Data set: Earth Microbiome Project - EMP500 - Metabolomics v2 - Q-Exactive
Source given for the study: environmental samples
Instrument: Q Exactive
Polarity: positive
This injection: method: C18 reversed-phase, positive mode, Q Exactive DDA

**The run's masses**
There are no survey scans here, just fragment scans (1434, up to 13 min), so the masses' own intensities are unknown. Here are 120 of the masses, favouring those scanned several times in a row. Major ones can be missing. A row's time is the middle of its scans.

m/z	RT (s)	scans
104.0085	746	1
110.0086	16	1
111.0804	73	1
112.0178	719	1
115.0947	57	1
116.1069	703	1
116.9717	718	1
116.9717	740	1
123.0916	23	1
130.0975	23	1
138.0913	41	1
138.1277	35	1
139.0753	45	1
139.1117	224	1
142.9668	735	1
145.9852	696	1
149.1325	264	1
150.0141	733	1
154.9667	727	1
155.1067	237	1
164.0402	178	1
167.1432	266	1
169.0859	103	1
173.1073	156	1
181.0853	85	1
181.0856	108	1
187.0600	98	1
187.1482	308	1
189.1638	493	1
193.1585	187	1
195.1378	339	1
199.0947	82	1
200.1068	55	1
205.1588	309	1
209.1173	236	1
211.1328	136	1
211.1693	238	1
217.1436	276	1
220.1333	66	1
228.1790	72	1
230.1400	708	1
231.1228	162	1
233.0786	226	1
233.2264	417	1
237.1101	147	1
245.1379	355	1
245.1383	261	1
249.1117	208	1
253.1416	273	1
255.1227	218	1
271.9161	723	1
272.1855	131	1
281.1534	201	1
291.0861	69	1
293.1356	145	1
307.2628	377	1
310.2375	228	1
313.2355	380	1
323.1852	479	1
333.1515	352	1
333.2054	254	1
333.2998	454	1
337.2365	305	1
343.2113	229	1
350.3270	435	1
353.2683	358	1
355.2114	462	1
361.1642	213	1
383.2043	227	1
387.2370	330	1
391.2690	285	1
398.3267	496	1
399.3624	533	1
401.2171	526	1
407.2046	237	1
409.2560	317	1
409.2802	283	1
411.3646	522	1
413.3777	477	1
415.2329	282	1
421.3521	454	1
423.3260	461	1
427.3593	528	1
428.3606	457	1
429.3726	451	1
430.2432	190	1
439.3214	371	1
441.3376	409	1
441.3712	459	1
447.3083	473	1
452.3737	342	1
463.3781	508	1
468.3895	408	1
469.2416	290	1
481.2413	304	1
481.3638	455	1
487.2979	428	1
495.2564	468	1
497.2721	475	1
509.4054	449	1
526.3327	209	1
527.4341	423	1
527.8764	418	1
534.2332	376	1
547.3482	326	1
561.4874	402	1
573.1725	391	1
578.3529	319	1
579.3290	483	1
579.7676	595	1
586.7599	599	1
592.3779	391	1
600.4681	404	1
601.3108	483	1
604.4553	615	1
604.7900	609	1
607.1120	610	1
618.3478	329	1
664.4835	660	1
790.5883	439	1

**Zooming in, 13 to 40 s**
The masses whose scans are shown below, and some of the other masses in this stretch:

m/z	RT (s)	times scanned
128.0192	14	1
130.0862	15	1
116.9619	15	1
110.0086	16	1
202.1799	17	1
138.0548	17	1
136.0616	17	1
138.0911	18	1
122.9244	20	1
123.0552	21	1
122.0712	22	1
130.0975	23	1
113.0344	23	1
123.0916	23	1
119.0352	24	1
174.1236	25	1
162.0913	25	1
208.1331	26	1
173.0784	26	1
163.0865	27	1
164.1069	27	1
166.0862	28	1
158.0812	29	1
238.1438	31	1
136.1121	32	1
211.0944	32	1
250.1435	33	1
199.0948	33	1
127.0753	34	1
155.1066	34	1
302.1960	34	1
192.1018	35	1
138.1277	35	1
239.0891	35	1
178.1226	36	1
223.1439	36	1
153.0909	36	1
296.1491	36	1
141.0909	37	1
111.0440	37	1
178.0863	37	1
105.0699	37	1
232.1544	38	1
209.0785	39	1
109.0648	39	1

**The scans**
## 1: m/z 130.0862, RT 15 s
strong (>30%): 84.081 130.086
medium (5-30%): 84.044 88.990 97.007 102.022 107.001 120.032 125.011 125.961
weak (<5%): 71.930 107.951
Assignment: Ion C6H12NO2+, likely [M+H]+ of C6H11NO2; structure open. (p = 0.96). Class: Carboxylic acids and derivatives.
Fragment ions: 130.086 = C6H12NO2+ (precursor); 84.081 = C5H10N+ loss of CH2O2; 84.044 = C4H6NO+ loss of C2H6O
Structure candidates for C6H11NO2 [M+H]+, most likely first: Pipecolic acid, O=C(O)C1CCCCN1 12%; cycloleucine, NC1(C(=O)O)CCCC1 5%; 2-iminohexanoic acid, CCCCC(=N)C(=O)O 3%; none of these 80%

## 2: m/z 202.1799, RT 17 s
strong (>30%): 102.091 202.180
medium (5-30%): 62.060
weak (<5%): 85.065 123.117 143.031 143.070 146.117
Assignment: [M+H]+, C11H23NO2, CC1(C)CC(O)CC(C)(C)N1CCO, 4-Hydroxy-1-(2-hydroxyethyl)-2,2,6,6-tetramethylpiperidine [level 2].
Fragment ions: 202.180 = C11H24NO2+ (precursor); 146.117 = C7H16NO2+ loss of C4H8; 123.117 = C9H15+; 102.091 = C5H12NO+; 85.065 = C5H9O+; 62.060 = C2H8NO+

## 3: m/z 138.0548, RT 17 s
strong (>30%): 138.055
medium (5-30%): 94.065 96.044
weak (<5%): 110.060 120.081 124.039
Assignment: Composition C7H8NO2+; not identified further. (p = 1.00).
Fragment ions: 138.055 = C7H8NO2+ (precursor); 124.039 = C6H6NO2+ loss of CH2; 110.060 = C6H8NO+ loss of CO; 96.044 = C5H6NO+ loss of C2H2O; 94.065 = C6H8N+ loss of CO2

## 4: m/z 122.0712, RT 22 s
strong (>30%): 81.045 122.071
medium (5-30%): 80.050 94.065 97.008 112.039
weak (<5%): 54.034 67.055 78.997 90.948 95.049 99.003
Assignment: Composition C6H8N3+; not identified further. (p = 0.96).
Fragment ions: 122.071 = C6H8N3+ (precursor); 81.045 = C4H5N2+ loss of C2H3N; 80.050 = C5H6N+ loss of CH2N2; 67.055 = C5H7+ loss of CHN3; 54.034 = C3H4N+ loss of C3H4N2
Structure candidates for C6H9N3O [M+H-H2O]+, most likely first: 4-Amino-5-hydroxymethyl-2-methylpyrimidine, Cc1ncc(CO)c(=N)[nH]1 47%; none of these 53%

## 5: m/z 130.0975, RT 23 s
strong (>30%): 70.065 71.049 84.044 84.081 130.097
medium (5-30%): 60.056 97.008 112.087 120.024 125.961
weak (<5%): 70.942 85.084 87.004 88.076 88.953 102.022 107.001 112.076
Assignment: Composition C5H12N3O+; not identified further. (p = 0.98).
Fragment ions: 130.097 = C5H12N3O+ (precursor); 112.087 = C5H10N3+ loss of H2O; 88.076 = C4H10NO+ loss of CH2N2; 84.044 = C4H6NO+ loss of CH6N2; 71.049 = C4H7O+ loss of CH5N3; 70.065 = C4H8N+ loss of CH4N2O
Structure candidates for C5H11N3O [M+H]+, most likely first: 4-guanidinobutanal, N=C(N)NCCCC=O 24%; 2-hydroxypyrrolidine-1-carboximidamide, N=C(N)N1CCCC1O 4%; none of these 72%

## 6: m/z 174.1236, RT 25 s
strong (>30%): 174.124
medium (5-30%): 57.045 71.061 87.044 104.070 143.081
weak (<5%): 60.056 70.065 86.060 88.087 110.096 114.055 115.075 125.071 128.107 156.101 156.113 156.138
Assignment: Ion C7H16N3O2+, likely [M+H]+ of C7H15N3O2; structure open. (p = 0.98). Class: Carboxylic acids and derivatives.
Fragment ions: 174.124 = C7H16N3O2+ (precursor); 156.113 = C7H14N3O+ loss of H2O; 143.081 = C6H11N2O2+ loss of CH5N; 125.071 = C6H9N2O+; 115.075 = C6H11O2+ loss of CH5N3; 114.055 = C5H8NO2+ loss of C2H8N2; 104.070 = C4H10NO2+ loss of C3H6N2; 88.087 = C3H10N3+ loss of C4H6O2; 87.044 = C4H7O2+ loss of C3H9N3; 86.060 = C4H8NO+ loss of C3H8N2O; 71.061 = C3H7N2+; 70.065 = C4H8N+; 57.045 = C2H5N2+
Structure candidates for C7H15N3O2 [M+H]+, most likely first: CN=C(NC)NCCCC(=O)O (in silico) 21%; none of these 79%

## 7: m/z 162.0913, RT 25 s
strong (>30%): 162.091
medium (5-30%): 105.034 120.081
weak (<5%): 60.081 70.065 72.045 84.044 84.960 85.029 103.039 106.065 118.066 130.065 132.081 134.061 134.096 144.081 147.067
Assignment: Ion C10H12NO+, likely [M+H]+ of C10H11NO; structure open. (p = 0.70).
Fragment ions: 162.091 = C10H12NO+ (precursor); 147.067 = C9H9NO+•; 144.081 = C10H10N+ loss of H2O; 134.096 = C9H12N+ loss of CO; 134.061 = C8H8NO+ loss of C2H4; 132.081 = C9H10N+ loss of CH2O; 130.065 = C9H8N+ loss of CH4O; 120.081 = C8H10N+ loss of C2H2O; 118.066 = C8H8N+ loss of C2H4O; 106.065 = C7H8N+ loss of C3H4O; 105.034 = C7H5O+ loss of C3H7N; 84.044 = C4H6NO+ loss of C6H6; 72.045 = C3H6NO+ loss of C7H6; 70.065 = C4H8N+ loss of C6H4O

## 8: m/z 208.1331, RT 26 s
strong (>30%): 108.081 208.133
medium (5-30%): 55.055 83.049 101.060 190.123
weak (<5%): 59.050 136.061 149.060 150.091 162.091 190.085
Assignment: Composition C12H18NO2+; not identified further. (p = 1.00).
Fragment ions: 208.133 = C12H18NO2+ (precursor); 190.123 = C12H16NO+ loss of H2O; 162.091 = C10H12NO+ loss of C2H6O; 150.091 = C9H12NO+ loss of C3H6O; 149.060 = C9H9O2+ loss of C3H9N; 108.081 = C7H10N+; 101.060 = C5H9O2+; 83.049 = C5H7O+; 59.050 = C3H7O+; 55.055 = C4H7+

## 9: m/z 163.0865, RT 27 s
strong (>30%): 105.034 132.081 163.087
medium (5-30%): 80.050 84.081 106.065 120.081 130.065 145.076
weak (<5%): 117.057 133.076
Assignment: Composition C9H11N2O+; not identified further. (p = 0.99).
Fragment ions: 163.087 = C9H11N2O+ (precursor); 145.076 = C9H9N2+ loss of H2O; 120.081 = C8H10N+ loss of HNCO; 106.065 = C7H8N+ loss of C2H3NO; 105.034 = C7H5O+ loss of C2H6N2; 80.050 = C5H6N+ loss of C4H5NO

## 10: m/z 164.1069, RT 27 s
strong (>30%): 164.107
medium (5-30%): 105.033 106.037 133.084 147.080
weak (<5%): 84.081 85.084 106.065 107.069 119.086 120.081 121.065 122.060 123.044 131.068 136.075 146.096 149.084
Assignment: Composition C10H14NO+; not identified further. (p = 0.99).
Fragment ions: 164.107 = C10H14NO+ (precursor); 147.080 = C10H11O+ loss of NH3; 146.096 = C10H12N+ loss of H2O; 136.075 = C8H10NO+ loss of C2H4; 122.060 = C7H8NO+ loss of C3H6; 121.065 = C8H9O+ loss of C2H5N; 120.081 = C8H10N+ loss of C2H4O; 119.086 = C9H11+ loss of CH3NO; 106.065 = C7H8N+ loss of C3H6O; 105.033 = C7H5O+ loss of C3H9N; 84.081 = C5H10N+ loss of C5H4O

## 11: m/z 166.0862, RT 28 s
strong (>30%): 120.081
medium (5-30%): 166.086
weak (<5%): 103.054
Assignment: C9H11NO2, seen as [M+H]+; assigned to Phenylalanine, NC(Cc1ccccc1)C(=O)O. (p = 0.93). Class: Carboxylic acids and derivatives.
Fragment ions: 166.086 = C9H12NO2+ (precursor); 120.081 = C8H10N+ phenylalanine immonium; 103.054 = C8H7+ loss of CH5NO2
Structure candidates for C9H11NO2 [M+H]+, most likely first: Phenylalanine, NC(Cc1ccccc1)C(=O)O 93%; none of these 7%

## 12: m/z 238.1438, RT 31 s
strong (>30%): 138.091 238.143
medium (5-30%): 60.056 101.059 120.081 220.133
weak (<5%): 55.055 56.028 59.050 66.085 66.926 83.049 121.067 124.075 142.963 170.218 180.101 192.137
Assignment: Composition C13H20NO3+; not identified further. (p = 0.97).
Fragment ions: 238.143 = C13H20NO3+ (precursor); 220.133 = C13H18NO2+ loss of H2O; 180.101 = C10H14NO2+ loss of C3H6O; 138.091 = C8H12NO+; 124.075 = C7H10NO+; 120.081 = C8H10N+; 101.059 = C5H9O2+; 83.049 = C5H7O+; 59.050 = C3H7O+; 55.055 = C4H7+
Structure candidates for C13H19NO3 [M+H]+, most likely first: 7-Angelylretronecine, CC=C(C)C(=O)OC1CCN2CC=C(CO)C12 13%; CC=C(C)C(=O)OCC1=CCC2CCC(O)N12 7%; CC=C(C)C(=O)OCC1=CCN2CCC(O)C12 5%; CC=C(C)C(=O)OCC1=CCN2CC(O)CC12 5%; none of these 70%

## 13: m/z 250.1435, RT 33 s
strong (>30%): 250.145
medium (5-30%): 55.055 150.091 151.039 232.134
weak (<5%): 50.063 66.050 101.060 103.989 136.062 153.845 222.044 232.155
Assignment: Composition C14H20NO3+; not identified further. (p = 0.98).
Fragment ions: 250.145 = C14H20NO3+ (precursor); 232.134 = C14H18NO2+ loss of H2O; 151.039 = C8H7O3+ loss of C6H13N; 150.091 = C9H12NO+; 101.060 = C5H9O2+; 55.055 = C4H7+

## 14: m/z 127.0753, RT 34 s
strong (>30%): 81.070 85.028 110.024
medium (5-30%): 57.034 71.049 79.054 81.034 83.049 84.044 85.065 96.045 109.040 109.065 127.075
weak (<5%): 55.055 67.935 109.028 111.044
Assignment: Composition C7H11O2+; not identified further. (p = 0.99).
Fragment ions: 127.075 = C7H11O2+ (precursor); 109.065 = C7H9O+ loss of H2O; 85.065 = C5H9O+ loss of C2H2O; 85.028 = C4H5O2+ loss of C3H6; 83.049 = C5H7O+ loss of C2H4O; 81.070 = C6H9+ loss of CH2O2; 81.034 = C5H5O+ loss of C2H6O; 79.054 = C6H7+ loss of CH4O2; 71.049 = C4H7O+ loss of C3H4O; 57.034 = C3H5O+ loss of C4H6O

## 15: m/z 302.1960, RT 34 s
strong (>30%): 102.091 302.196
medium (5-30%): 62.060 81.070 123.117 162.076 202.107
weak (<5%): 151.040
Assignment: Tentatively CC1(C)CC(OC(=O)CCC(=O)O)CC(C)(C)N1CCO (C15H27NO5, [M+H]+). (p = 0.63).
Fragment ions: 302.196 = C15H28NO5+ (precursor); 202.107 = C9H16NO4+; 162.076 = C6H12NO4+; 123.117 = C9H15+; 102.091 = C5H12NO+; 81.070 = C6H9+; 62.060 = C2H8NO+
Structure candidates for C15H27NO5 [M+H]+, most likely first: CC1(C)CC(OC(=O)CCC(=O)O)CC(C)(C)N1CCO 63%; CC1(C)CC(O)CC(C)(C)N1CCOC(=O)CCC(=O)O 5%; CCON1C(C)(C)CC(OC(=O)CCC(=O)O)CC1(C)C 4%; CC(O)N1C(C)(C)CC(OC(=O)CCC(=O)O)CC1(C)C 3%; none of these 25%

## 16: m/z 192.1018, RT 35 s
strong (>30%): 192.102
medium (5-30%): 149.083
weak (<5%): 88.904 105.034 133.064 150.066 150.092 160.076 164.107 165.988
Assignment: Composition C11H14NO2+; not identified further. (p = 0.98).
Fragment ions: 192.102 = C11H14NO2+ (precursor); 164.107 = C10H14NO+ loss of CO; 160.076 = C10H10NO+ loss of CH4O; 150.092 = C9H12NO+ loss of C2H2O; 149.083 = C9H11NO+•; 133.064 = C9H9O+ loss of C2H5NO; 105.034 = C7H5O+ loss of C4H9NO

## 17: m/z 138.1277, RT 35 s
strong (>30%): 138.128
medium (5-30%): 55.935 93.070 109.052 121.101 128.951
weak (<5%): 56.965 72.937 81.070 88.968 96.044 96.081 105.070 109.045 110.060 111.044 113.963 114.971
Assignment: Composition C9H16N+; not identified further.

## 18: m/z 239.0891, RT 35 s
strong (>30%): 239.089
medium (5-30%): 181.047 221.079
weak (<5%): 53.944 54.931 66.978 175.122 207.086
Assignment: Ion formula probably C10H16NaO5+. (p = 0.77).
Fragment ions: 239.089 = C10H16NaO5+ (precursor); 221.079 = C10H14NaO4+ loss of H2O; 181.047 = C7H10NaO4+ loss of C3H6O

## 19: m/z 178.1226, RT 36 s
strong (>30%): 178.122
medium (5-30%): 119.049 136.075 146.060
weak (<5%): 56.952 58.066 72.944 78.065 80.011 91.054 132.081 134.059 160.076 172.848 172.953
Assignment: Ion C11H16NO+, likely [M+H]+ of C11H15NO; structure open. (p = 0.96).
Fragment ions: 178.122 = C11H16NO+ (precursor); 136.075 = C8H10NO+ loss of C3H6; 134.059 = C8H8NO+ loss of C3H8; 132.081 = C9H10N+ loss of C2H6O; 119.049 = C8H7O+ loss of C3H9N; 91.054 = C7H7+ loss of C4H9NO; 58.066 = C3H8N+

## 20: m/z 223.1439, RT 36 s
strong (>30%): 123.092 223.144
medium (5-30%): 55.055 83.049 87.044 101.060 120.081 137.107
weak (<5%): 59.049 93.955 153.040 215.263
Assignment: Ion formula probably C12H19N2O2+. (p = 0.70).
Fragment ions: 223.144 = C12H19N2O2+ (precursor); 137.107 = C8H13N2+ loss of C4H6O2; 123.092 = C7H11N2+; 120.081 = C8H10N+; 101.060 = C5H9O2+; 87.044 = C4H7O2+; 83.049 = C5H7O+; 59.049 = C3H7O+; 55.055 = C4H7+

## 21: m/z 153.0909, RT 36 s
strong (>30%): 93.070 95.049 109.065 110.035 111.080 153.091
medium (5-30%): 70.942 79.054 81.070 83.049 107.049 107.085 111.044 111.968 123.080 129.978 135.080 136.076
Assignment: Composition C9H13O2+; not identified further. (p = 1.00).
Fragment ions: 153.091 = C9H13O2+ (precursor); 135.080 = C9H11O+ loss of H2O; 123.080 = C8H11O+ loss of CH2O; 111.080 = C7H11O+ loss of C2H2O; 111.044 = C6H7O2+ loss of C3H6; 109.065 = C7H9O+ loss of C2H4O; 107.085 = C8H11+ loss of CH2O2; 107.049 = C7H7O+ loss of C2H6O; 95.049 = C6H7O+ loss of C3H6O; 93.070 = C7H9+ loss of C2H4O2; 83.049 = C5H7O+ loss of C4H6O; 81.070 = C6H9+ loss of C3H4O2; 79.054 = C6H7+ loss of C3H6O2

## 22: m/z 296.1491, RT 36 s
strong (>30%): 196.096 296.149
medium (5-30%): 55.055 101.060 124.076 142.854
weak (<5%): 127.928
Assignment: Ion formula probably C15H22NO5+. (p = 0.68).
Fragment ions: 296.149 = C15H22NO5+ (precursor); 196.096 = C10H14NO3+; 124.076 = C7H10NO+; 101.060 = C5H9O2+; 55.055 = C4H7+

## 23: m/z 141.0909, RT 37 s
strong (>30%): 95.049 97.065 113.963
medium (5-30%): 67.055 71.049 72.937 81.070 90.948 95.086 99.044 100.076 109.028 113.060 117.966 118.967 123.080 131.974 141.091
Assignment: Composition C8H13O2+; not identified further. (p = 0.99).
Fragment ions: 141.091 = C8H13O2+ (precursor); 123.080 = C8H11O+ loss of H2O; 113.060 = C6H9O2+ loss of C2H4; 99.044 = C5H7O2+ loss of C3H6; 97.065 = C6H9O+ loss of C2H4O; 95.086 = C7H11+ loss of CH2O2; 95.049 = C6H7O+ loss of C2H6O; 81.070 = C6H9+ loss of C2H4O2; 71.049 = C4H7O+ loss of C4H6O; 67.055 = C5H7+ loss of C3H6O2

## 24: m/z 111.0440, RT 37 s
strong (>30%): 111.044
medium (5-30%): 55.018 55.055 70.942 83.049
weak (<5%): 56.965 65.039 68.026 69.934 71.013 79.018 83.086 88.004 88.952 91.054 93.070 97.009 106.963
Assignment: Composition C6H7O2+; not identified further. (p = 1.00).
Fragment ions: 111.044 = C6H7O2+ (precursor); 83.049 = C5H7O+ loss of CO; 79.018 = C5H3O+ loss of CH4O; 71.013 = C3H3O2+ loss of C3H4; 65.039 = C5H5+ loss of CH2O2; 55.055 = C4H7+ loss of C2O2; 55.018 = C3H3O+ loss of C3H4O

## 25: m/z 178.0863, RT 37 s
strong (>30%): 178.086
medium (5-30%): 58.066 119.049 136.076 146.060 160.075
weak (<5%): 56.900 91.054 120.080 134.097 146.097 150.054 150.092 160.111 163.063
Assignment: Composition C10H12NO2+; not identified further. (p = 0.99).
Fragment ions: 178.086 = C10H12NO2+ (precursor); 163.063 = C9H9NO2+•; 160.075 = C10H10NO+ loss of H2O; 150.092 = C9H12NO+ loss of CO; 150.054 = C8H8NO2+ loss of C2H4; 146.060 = C9H8NO+ loss of CH4O; 136.076 = C8H10NO+ loss of C2H2O; 134.097 = C9H12N+ loss of CO2; 120.080 = C8H10N+ loss of C2H2O2; 119.049 = C8H7O+ loss of C2H5NO; 91.054 = C7H7+ loss of C3H5NO2; 58.066 = C3H8N+
Structure candidates, most likely first: 3-(methoxymethyl)-1H-indol-5-ol, COCc1c[nH]c2ccc(O)cc12 as [M+H]+ 34%; N-Acetyldopamine, CC(=O)NCCc1ccc(O)c(O)c1 as [M+H-H2O]+ 9%; none of these 57%

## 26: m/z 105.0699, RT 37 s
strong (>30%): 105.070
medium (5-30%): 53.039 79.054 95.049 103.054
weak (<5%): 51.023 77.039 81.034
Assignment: Composition C8H9+; not identified further.

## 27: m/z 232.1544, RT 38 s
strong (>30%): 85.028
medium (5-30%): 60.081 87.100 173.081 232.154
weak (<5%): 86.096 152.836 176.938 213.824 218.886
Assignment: Level 3: CAR 4:0 | C11H21NO4 | [M+H]+.
Fragment ions: 232.154 = C11H22NO4+ (precursor); 173.081 = C8H13O4+ loss of C3H9N; 86.096 = C5H12N+; 85.028 = C4H5O2+; 60.081 = C3H10N+

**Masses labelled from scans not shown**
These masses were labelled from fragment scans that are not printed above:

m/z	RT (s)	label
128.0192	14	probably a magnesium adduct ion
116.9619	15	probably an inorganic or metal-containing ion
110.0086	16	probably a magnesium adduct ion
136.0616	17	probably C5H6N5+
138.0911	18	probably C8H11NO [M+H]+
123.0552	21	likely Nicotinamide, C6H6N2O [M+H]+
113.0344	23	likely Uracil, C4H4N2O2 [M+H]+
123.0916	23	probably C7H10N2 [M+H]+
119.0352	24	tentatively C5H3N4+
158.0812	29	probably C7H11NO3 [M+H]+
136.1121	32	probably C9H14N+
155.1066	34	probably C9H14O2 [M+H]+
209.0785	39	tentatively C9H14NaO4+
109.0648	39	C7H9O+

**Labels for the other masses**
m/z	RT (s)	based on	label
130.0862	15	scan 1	probably C6H11NO2 [M+H]+
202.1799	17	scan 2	putatively 4-Hydroxy-1-(2-hydroxyethyl)-2,2,6,6-tetramethylpiperidine, C11H23NO2 [M+H]+, usually a lab contaminant
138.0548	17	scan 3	C7H8NO2+
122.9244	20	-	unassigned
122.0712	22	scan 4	C6H8N3+
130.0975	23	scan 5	C5H12N3O+
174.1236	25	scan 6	probably C7H15N3O2 [M+H]+
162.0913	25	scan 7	probably C10H11NO [M+H]+
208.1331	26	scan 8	C12H18NO2+
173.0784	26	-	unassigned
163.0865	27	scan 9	C9H11N2O+
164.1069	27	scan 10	C10H14NO+
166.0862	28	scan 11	Phenylalanine, C9H11NO2 [M+H]+
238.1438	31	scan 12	C13H20NO3+
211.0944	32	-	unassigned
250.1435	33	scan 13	C14H20NO3+
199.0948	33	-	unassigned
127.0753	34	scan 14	C7H11O2+
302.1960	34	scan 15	tentatively CC1(C)CC(OC(=O)CCC(=O)O)CC(C)(C)N1CCO, C15H27NO5 [M+H]+, usually a lab contaminant
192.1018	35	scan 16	C11H14NO2+
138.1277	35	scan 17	probably C9H16N+
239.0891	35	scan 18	tentatively C10H16NaO5+
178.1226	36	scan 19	probably C11H15NO [M+H]+
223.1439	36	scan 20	tentatively C12H19N2O2+
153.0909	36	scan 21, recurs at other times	C9H13O2+ (perhaps background, or a peak's tail)
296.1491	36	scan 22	tentatively C15H22NO5+
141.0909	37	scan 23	C8H13O2+
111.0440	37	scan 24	C6H7O2+
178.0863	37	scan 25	C10H12NO2+
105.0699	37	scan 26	probably C8H9+
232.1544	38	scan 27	CAR 4:0, C11H21NO4 [M+H]+